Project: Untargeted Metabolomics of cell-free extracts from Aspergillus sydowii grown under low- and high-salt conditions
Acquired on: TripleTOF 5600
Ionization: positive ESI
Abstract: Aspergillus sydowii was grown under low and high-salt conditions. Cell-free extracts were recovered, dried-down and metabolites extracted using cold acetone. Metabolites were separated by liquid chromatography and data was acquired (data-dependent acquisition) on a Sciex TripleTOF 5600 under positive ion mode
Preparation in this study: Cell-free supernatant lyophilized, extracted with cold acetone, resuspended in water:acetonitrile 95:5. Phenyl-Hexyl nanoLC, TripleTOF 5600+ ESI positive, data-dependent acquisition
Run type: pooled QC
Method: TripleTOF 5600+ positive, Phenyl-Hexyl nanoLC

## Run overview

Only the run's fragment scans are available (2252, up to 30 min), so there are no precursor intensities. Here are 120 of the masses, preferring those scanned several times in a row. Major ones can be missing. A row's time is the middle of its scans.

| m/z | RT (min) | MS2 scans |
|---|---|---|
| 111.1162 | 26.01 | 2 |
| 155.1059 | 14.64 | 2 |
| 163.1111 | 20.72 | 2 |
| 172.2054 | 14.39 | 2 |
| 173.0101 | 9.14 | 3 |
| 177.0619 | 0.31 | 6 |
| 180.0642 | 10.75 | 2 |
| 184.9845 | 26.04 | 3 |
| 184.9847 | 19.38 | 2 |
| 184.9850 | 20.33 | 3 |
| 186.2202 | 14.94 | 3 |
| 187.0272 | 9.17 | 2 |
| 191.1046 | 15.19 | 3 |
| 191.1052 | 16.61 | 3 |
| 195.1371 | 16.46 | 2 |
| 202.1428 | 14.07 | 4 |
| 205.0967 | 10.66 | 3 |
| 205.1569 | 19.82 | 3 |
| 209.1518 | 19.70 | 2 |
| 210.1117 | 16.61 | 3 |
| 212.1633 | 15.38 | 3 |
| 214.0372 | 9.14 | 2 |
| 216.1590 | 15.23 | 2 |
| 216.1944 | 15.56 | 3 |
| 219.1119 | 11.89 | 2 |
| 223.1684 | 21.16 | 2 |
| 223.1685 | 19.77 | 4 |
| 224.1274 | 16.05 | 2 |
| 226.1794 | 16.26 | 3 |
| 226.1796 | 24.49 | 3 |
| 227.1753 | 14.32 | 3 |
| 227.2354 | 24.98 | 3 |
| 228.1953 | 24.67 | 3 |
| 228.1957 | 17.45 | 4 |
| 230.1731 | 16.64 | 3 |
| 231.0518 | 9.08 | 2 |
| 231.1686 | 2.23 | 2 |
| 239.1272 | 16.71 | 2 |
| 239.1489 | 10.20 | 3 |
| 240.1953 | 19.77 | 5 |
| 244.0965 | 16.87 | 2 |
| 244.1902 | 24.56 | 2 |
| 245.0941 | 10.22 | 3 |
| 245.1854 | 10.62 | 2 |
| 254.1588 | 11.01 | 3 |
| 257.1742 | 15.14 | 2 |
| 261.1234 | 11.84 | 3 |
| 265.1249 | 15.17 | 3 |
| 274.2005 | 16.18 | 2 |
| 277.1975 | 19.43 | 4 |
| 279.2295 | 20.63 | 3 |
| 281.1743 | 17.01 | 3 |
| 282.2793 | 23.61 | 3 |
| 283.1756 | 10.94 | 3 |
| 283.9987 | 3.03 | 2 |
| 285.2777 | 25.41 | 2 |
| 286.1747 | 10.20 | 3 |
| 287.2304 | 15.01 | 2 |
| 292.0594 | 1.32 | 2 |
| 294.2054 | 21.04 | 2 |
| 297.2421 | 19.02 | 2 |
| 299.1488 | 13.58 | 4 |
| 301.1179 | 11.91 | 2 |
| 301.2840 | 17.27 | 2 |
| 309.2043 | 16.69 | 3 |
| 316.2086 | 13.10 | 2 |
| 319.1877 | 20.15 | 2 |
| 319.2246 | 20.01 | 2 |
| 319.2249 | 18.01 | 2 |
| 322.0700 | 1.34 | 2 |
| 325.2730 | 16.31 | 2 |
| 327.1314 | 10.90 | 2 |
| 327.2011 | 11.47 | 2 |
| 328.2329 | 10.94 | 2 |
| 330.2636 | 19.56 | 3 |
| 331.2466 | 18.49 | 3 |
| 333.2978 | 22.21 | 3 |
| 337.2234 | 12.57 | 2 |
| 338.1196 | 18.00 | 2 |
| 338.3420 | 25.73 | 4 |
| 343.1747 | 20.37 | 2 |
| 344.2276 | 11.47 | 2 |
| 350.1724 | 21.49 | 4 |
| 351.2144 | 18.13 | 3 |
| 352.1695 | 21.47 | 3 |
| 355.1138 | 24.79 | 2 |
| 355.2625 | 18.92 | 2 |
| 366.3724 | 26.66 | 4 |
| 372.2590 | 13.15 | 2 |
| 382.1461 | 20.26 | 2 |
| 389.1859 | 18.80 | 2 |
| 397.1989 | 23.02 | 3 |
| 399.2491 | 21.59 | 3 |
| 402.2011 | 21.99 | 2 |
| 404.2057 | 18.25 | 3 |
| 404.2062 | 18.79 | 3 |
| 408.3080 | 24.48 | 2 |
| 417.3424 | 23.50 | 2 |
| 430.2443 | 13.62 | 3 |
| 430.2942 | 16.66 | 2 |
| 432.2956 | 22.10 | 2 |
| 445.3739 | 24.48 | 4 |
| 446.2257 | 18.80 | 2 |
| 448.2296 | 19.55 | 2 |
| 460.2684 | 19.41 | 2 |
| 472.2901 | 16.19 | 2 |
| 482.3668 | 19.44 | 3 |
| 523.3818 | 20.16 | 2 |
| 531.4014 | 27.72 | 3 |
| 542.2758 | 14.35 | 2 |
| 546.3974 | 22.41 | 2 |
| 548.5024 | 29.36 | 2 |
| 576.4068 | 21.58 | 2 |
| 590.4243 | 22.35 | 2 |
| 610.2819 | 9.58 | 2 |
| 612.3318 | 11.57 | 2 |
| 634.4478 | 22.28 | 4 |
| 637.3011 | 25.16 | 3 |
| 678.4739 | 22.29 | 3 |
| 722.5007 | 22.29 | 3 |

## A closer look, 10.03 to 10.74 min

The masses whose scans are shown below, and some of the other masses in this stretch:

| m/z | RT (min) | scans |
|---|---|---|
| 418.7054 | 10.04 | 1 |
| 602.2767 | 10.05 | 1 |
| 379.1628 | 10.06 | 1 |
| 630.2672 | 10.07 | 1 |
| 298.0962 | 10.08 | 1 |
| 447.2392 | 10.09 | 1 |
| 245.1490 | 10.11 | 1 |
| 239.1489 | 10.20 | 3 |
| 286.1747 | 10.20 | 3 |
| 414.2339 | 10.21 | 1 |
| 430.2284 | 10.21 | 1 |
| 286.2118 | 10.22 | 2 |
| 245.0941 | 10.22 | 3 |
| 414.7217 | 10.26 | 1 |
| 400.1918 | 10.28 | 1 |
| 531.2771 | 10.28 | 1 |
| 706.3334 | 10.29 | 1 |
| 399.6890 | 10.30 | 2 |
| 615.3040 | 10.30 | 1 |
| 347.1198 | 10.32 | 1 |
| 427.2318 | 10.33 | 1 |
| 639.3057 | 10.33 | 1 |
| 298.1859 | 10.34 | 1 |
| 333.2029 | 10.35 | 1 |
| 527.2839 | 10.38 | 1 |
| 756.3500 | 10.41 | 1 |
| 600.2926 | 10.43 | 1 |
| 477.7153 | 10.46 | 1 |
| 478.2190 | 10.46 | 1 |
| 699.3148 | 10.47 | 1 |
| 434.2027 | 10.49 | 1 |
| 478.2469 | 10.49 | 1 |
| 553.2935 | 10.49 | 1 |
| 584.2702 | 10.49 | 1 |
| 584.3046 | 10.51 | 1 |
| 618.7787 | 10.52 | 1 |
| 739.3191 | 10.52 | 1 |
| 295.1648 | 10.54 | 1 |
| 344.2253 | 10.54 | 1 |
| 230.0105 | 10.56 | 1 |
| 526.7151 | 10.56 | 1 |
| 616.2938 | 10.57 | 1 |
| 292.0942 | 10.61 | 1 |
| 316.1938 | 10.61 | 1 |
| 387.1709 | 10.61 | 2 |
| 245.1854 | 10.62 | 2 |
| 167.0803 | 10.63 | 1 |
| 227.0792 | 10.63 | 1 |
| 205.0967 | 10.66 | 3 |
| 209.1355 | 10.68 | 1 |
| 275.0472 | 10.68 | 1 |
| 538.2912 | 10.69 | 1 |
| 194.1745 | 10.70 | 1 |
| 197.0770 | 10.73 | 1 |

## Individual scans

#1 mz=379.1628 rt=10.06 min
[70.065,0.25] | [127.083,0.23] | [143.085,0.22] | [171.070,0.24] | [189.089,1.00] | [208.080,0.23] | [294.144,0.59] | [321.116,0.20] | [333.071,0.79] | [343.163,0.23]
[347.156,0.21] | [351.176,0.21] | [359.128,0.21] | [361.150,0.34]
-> By mass alone: 70.065 C4H8N+.

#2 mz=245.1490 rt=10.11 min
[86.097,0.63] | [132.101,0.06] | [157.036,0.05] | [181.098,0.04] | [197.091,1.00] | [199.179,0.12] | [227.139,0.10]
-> Formula C11H20N2O4 ([M+H]+), rings plus double bonds: 3. No structure assigned.

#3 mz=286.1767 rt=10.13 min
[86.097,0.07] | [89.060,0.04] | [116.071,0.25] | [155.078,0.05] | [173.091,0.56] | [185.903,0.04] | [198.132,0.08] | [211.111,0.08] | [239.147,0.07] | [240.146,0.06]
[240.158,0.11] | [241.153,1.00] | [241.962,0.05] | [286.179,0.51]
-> Ion C13H24N3O4+, likely [M+H]+ of C13H23N3O4; structure open. Confidence 0.95.
Chance of each structure for C13H23N3O4 [M+H]+:
  Ile-Gly-Pro, CCC(C)C(N)C(=O)NCC(=O)N1CCCC1C(=O)O 0.09
  CC(C)CC(N)C(=O)NCC(=O)N1CCCC1C(=O)O 0.06
  other 0.85

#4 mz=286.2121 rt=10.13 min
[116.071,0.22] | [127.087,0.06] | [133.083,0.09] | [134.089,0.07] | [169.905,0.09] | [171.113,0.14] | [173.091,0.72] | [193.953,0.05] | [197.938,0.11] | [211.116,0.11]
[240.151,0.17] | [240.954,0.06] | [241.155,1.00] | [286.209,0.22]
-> Mass differences fit C2H7N to 241.155. By mass alone: 116.071 C5H10NO2+. Formula candidates: C14H28N3O3+ 0.22.

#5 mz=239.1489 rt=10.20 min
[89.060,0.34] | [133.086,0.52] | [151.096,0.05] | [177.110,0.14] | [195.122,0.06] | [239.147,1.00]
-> Peaks explained: 133.086 C6H13O3+, 89.060 C4H9O2+. Likely pentaethylene glycol, OCCOCCOCCOCCOCCO (C10H22O6, [M+H]+). Confidence 0.89.
Chance of each structure for C10H22O6 [M+H]+:
  pentaethylene glycol, OCCOCCOCCOCCOCCO 0.89
  other 0.11

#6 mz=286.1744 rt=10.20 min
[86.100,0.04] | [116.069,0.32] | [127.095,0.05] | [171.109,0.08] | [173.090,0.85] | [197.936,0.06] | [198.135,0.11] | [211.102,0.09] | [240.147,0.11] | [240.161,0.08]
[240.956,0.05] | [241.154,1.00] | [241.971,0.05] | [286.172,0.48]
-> Mass differences fit CH3NO to 241.154. Ion C13H24N3O4+, likely [M+H]+ of C13H23N3O4; structure open. This scan alone may not settle the call. Confidence 0.72.
Chance of each structure for C13H23N3O4 [M+H]+:
  CC(C)CC(N)C(=O)NCC(=O)N1CCCC1C(=O)O 0.24
  Ile-Gly-Pro, CCC(C)C(N)C(=O)NCC(=O)N1CCCC1C(=O)O 0.14
  Ile-Pro-Gly, CCC(C)C(N)C(=O)N1CCCC1C(=O)NCC(=O)O 0.05
  Leu-Pro-Gly, CC(C)CC(N)C(=O)N1CCCC1C(=O)NCC(=O)O 0.04
  other 0.53

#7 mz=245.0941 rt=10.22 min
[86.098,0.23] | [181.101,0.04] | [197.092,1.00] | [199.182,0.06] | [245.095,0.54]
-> Mass differences fit CH4S to 197.092. Ion C10H17N2O3S+, likely [M+H]+ of C10H16N2O3S; structure open. This scan alone may not settle the call. Confidence 0.88.
Chance of each structure for C10H16N2O3S [M+H]+:
  CSCCC1NC(=O)C2CC(O)CN2C1=O 0.35
  CSCCC1N=C(O)C2CCC(O)N2C1=O (in silico) 0.05
  CSCCC1NC(=O)C2C(O)CCN2C1=O (in silico) 0.03
  other 0.57

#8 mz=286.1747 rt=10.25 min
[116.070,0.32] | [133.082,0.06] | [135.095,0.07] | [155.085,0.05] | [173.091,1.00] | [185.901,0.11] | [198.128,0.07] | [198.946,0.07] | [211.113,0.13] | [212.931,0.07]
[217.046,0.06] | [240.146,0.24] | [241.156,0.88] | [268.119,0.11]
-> By mass alone: 116.070 C5H10NO2+. Formula candidates: C13H24N3O4+ 0.18.

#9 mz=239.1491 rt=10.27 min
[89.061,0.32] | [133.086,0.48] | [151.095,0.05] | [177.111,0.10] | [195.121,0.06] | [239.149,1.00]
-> Likely pentaethylene glycol, OCCOCCOCCOCCOCCO (C10H22O6, [M+H]+). Confidence 0.89.
Chance of each structure for C10H22O6 [M+H]+:
  pentaethylene glycol, OCCOCCOCCOCCOCCO 0.89
  other 0.11

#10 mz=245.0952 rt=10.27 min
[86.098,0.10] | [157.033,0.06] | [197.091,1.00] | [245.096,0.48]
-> Ion C10H17N2O3S+, likely [M+H]+ of C10H16N2O3S; structure open. This scan alone may not settle the call. Confidence 0.91.
Chance of each structure for C10H16N2O3S [M+H]+:
  CSCCC1NC(=O)C2CC(O)CN2C1=O 0.39
  CSCCC1N=C(O)C2CCC(O)N2C1=O (in silico) 0.06
  CSCCC1NC(=O)C2C(O)CCN2C1=O (in silico) 0.03
  other 0.52

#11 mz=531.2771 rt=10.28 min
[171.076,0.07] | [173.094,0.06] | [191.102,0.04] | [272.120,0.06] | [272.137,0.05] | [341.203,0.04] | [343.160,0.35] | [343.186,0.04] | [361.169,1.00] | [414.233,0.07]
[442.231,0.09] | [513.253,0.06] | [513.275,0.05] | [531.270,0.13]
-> Ion C22H39N6O9+, likely [M+H]+ of C22H38N6O9; structure open. Confidence 0.84.

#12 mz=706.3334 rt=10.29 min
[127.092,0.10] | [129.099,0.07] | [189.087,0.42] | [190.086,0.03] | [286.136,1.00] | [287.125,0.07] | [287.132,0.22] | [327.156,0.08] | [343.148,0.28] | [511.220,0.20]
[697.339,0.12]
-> Formula candidates: C41H47F3NO6+ 0.88. If right, neutral C41H46F3NO6, [M+H]+.

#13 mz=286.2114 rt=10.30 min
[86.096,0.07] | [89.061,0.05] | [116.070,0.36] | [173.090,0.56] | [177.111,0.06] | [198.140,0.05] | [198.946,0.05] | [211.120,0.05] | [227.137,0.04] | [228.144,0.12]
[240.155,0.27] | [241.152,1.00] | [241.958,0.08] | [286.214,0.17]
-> By mass alone: 116.070 C5H10NO2+, 86.096 C5H12N+.

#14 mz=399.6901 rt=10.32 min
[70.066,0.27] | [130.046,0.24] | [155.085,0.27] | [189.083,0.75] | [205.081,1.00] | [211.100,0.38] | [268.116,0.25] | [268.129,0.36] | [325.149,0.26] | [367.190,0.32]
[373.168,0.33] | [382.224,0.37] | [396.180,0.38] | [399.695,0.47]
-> By mass alone: 70.066 C4H8N+.

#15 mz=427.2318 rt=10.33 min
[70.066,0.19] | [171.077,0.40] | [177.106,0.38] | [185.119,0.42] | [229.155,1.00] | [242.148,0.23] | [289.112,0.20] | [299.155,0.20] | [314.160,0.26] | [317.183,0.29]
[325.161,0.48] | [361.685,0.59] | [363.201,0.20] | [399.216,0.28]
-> By mass alone: 70.066 C4H8N+.

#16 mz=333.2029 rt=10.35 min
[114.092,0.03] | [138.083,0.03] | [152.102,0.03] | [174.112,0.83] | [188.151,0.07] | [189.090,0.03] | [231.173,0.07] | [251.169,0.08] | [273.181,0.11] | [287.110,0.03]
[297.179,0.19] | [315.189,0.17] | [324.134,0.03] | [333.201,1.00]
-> Assigned ions: 315.189 C15H27N2O5+, 297.179 C15H25N2O4+, 273.181 C13H25N2O4+, 174.112 C8H16NO3+. Tentative composition C15H29N2O6+. Confidence 0.74.

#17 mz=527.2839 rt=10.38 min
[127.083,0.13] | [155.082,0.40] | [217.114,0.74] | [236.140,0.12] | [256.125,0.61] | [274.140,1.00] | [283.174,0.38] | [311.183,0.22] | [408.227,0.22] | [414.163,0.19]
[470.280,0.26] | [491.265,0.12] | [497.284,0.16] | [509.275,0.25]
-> Mass differences fit H2O to 509.275, 2 H2O to 491.265. Formula candidates: C29H37F2N4O3+ 0.11.

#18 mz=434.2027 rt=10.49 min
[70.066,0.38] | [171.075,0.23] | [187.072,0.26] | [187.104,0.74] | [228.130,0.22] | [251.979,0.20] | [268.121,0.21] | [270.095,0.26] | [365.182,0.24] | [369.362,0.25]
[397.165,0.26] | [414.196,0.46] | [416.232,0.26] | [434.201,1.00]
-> Mass differences fit HF to 414.196. By mass alone: 70.066 C4H8N+.

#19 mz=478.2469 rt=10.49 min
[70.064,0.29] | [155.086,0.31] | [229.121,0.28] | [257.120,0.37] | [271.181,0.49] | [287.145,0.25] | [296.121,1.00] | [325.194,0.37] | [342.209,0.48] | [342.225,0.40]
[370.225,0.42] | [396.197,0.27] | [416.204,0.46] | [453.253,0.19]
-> By mass alone: 155.086 C12H11+, 70.064 C4H8N+.

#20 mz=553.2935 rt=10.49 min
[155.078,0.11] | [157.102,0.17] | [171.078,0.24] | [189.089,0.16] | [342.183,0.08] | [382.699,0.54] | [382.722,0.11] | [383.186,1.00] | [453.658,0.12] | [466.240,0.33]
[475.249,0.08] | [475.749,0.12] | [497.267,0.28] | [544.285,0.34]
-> By mass alone: 157.102 C12H13+.

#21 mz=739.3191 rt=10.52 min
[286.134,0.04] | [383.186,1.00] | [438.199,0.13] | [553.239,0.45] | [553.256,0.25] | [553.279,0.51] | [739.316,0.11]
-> Not annotated.

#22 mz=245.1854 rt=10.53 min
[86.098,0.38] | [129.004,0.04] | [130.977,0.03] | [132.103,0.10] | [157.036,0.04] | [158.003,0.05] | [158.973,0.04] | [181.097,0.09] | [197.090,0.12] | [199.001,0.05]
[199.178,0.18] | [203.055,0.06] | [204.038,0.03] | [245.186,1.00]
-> Ion C12H25N2O3+, likely [M+H]+ of C12H24N2O3; structure open.

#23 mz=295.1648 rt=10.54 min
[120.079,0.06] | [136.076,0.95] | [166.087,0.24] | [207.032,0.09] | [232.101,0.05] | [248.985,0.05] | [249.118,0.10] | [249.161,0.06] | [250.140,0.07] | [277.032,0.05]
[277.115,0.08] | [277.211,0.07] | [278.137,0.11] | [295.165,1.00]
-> Fragment formulas: 166.087 C9H12NO2+, 136.076 C8H10NO+. Tentatively H-Tyr-Leu-OH, CC(C)CC(NC(=O)C(N)Cc1ccc(O)cc1)C(=O)O or a related isomer (C15H22N2O4, [M+H]+). Confidence 0.58.
Chance of each structure for C15H22N2O4 [M+H]+:
  H-Tyr-Leu-OH, CC(C)CC(NC(=O)C(N)Cc1ccc(O)cc1)C(=O)O 0.20
  other 0.80

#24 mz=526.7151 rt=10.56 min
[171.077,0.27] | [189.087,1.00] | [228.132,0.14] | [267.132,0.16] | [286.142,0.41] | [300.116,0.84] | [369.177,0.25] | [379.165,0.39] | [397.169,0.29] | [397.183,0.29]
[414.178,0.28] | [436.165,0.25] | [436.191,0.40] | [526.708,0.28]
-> Unknown.

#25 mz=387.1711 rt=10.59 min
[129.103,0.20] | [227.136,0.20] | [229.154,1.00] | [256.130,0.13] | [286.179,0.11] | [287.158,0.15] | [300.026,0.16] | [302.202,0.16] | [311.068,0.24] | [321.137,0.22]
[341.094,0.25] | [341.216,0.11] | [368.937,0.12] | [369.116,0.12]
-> By mass alone: 129.103 C6H13N2O+.

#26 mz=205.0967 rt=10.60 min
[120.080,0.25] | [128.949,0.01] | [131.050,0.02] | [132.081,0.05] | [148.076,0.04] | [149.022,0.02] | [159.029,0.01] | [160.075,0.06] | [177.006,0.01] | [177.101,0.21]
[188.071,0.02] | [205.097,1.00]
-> Mass differences fit CH3NO to 160.075. Ion C11H13N2O2+, likely [M+H]+ of C11H12N2O2; structure open. Confidence 0.85. Class: Carboxylic acids and derivatives.
Chance of each structure for C11H12N2O2 [M+H]+:
  O=C1CNC(=O)C(Cc2ccccc2)N1 0.08
  N-(2-oxo-4-phenylpyrrolidin-3-yl)formamide, O=CNC1C(=O)NCC1c1ccccc1 0.03
  other 0.89

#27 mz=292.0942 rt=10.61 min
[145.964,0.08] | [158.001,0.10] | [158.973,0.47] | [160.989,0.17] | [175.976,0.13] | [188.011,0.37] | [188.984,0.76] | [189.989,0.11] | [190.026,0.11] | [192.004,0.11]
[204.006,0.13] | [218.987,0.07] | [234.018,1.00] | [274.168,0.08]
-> Formula candidates: C11H19NO6P+ 0.45.

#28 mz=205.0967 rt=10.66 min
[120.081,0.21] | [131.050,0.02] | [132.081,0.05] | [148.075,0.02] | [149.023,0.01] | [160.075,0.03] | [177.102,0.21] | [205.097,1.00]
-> Assigned ions: 177.102 C10H13N2O+, 160.075 C10H10NO+, 148.075 C9H10NO+, 132.081 C9H10N+, 131.050 C9H7O+, 120.081 C8H10N+. Ion C11H13N2O2+, likely [M+H]+ of C11H12N2O2; structure open. Confidence 0.86. Class: Carboxylic acids and derivatives.
Chance of each structure for C11H12N2O2 [M+H]+:
  O=C1CNC(=O)C(Cc2ccccc2)N1 0.08
  N-(2-oxo-4-phenylpyrrolidin-3-yl)formamide, O=CNC1C(=O)NCC1c1ccccc1 0.03
  other 0.89

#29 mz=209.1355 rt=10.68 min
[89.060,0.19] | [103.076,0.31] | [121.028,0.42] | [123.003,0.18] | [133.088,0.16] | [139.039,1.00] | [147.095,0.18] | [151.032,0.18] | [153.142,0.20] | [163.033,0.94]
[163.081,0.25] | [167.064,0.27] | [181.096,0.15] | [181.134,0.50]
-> Not annotated.

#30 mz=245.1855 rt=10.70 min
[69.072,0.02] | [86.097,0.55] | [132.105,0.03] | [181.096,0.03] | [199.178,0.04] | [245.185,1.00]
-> Ion C12H25N2O3+, likely [M+H]+ of C12H24N2O3; structure open. Confidence 0.77. Class: Carboxylic acids and derivatives. This scan alone may not settle the call.

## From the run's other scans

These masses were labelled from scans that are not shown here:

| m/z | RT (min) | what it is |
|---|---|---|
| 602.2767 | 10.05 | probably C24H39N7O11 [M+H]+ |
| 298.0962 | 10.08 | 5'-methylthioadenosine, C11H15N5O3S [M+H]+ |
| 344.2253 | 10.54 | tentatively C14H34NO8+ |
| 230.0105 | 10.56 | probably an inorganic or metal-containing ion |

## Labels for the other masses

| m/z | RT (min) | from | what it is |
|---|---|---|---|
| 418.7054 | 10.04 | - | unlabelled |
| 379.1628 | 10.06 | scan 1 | unlabelled |
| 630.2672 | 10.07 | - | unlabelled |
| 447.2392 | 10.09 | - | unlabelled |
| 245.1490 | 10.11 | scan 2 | probably C11H20N2O4 [M+H]+ |
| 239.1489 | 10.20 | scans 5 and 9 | likely pentaethylene glycol, C10H22O6 [M+H]+, usually a lab contaminant |
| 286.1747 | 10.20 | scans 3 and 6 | probably C13H23N3O4 [M+H]+ |
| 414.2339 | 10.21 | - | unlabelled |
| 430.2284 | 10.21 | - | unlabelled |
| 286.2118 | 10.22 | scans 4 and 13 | unlabelled |
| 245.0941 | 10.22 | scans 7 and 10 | probably C10H16N2O3S [M+H]+ |
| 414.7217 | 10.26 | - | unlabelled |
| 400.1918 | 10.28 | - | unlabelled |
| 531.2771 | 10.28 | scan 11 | probably C22H38N6O9 [M+H]+ |
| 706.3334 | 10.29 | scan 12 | unlabelled |
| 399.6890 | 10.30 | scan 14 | unlabelled |
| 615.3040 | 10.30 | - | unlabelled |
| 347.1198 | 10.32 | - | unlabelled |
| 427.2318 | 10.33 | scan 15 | unlabelled |
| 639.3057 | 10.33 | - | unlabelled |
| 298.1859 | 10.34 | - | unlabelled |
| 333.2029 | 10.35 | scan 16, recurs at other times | tentatively C15H29N2O6+ (perhaps background, or a peak's tail) |
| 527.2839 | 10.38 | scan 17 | unlabelled |
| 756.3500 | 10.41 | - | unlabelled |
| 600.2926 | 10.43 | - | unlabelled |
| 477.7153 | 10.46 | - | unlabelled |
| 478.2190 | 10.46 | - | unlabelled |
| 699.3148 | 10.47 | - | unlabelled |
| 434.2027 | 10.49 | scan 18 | unlabelled |
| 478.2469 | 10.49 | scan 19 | unlabelled |
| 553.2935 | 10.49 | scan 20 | unlabelled |
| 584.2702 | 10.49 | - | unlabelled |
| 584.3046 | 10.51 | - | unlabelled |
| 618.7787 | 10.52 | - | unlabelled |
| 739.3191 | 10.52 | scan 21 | unlabelled |
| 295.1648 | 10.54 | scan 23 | tentatively H-Tyr-Leu-OH or an isomer, C15H22N2O4 [M+H]+ |
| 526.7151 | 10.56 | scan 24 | unlabelled |
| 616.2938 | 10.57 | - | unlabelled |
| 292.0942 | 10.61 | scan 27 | unlabelled |
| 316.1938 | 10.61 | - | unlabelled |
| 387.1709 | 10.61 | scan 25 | unlabelled |
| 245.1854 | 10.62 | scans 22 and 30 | probably C12H24N2O3 [M+H]+ |
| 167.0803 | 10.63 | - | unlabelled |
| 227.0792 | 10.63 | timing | probably [M+Na]+ of the molecule that gives 205.0967 (C11H12N2O2) |
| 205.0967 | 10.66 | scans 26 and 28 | probably C11H12N2O2 [M+H]+ |
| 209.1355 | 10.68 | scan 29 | unlabelled |
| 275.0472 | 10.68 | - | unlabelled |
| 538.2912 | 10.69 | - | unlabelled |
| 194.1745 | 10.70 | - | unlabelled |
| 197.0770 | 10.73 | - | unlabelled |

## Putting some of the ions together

- At 10.66 min, 2 masses probably come from one molecule, C11H12N2O2: 205.0967 [M+H]+ and 227.0792 [M+Na]+.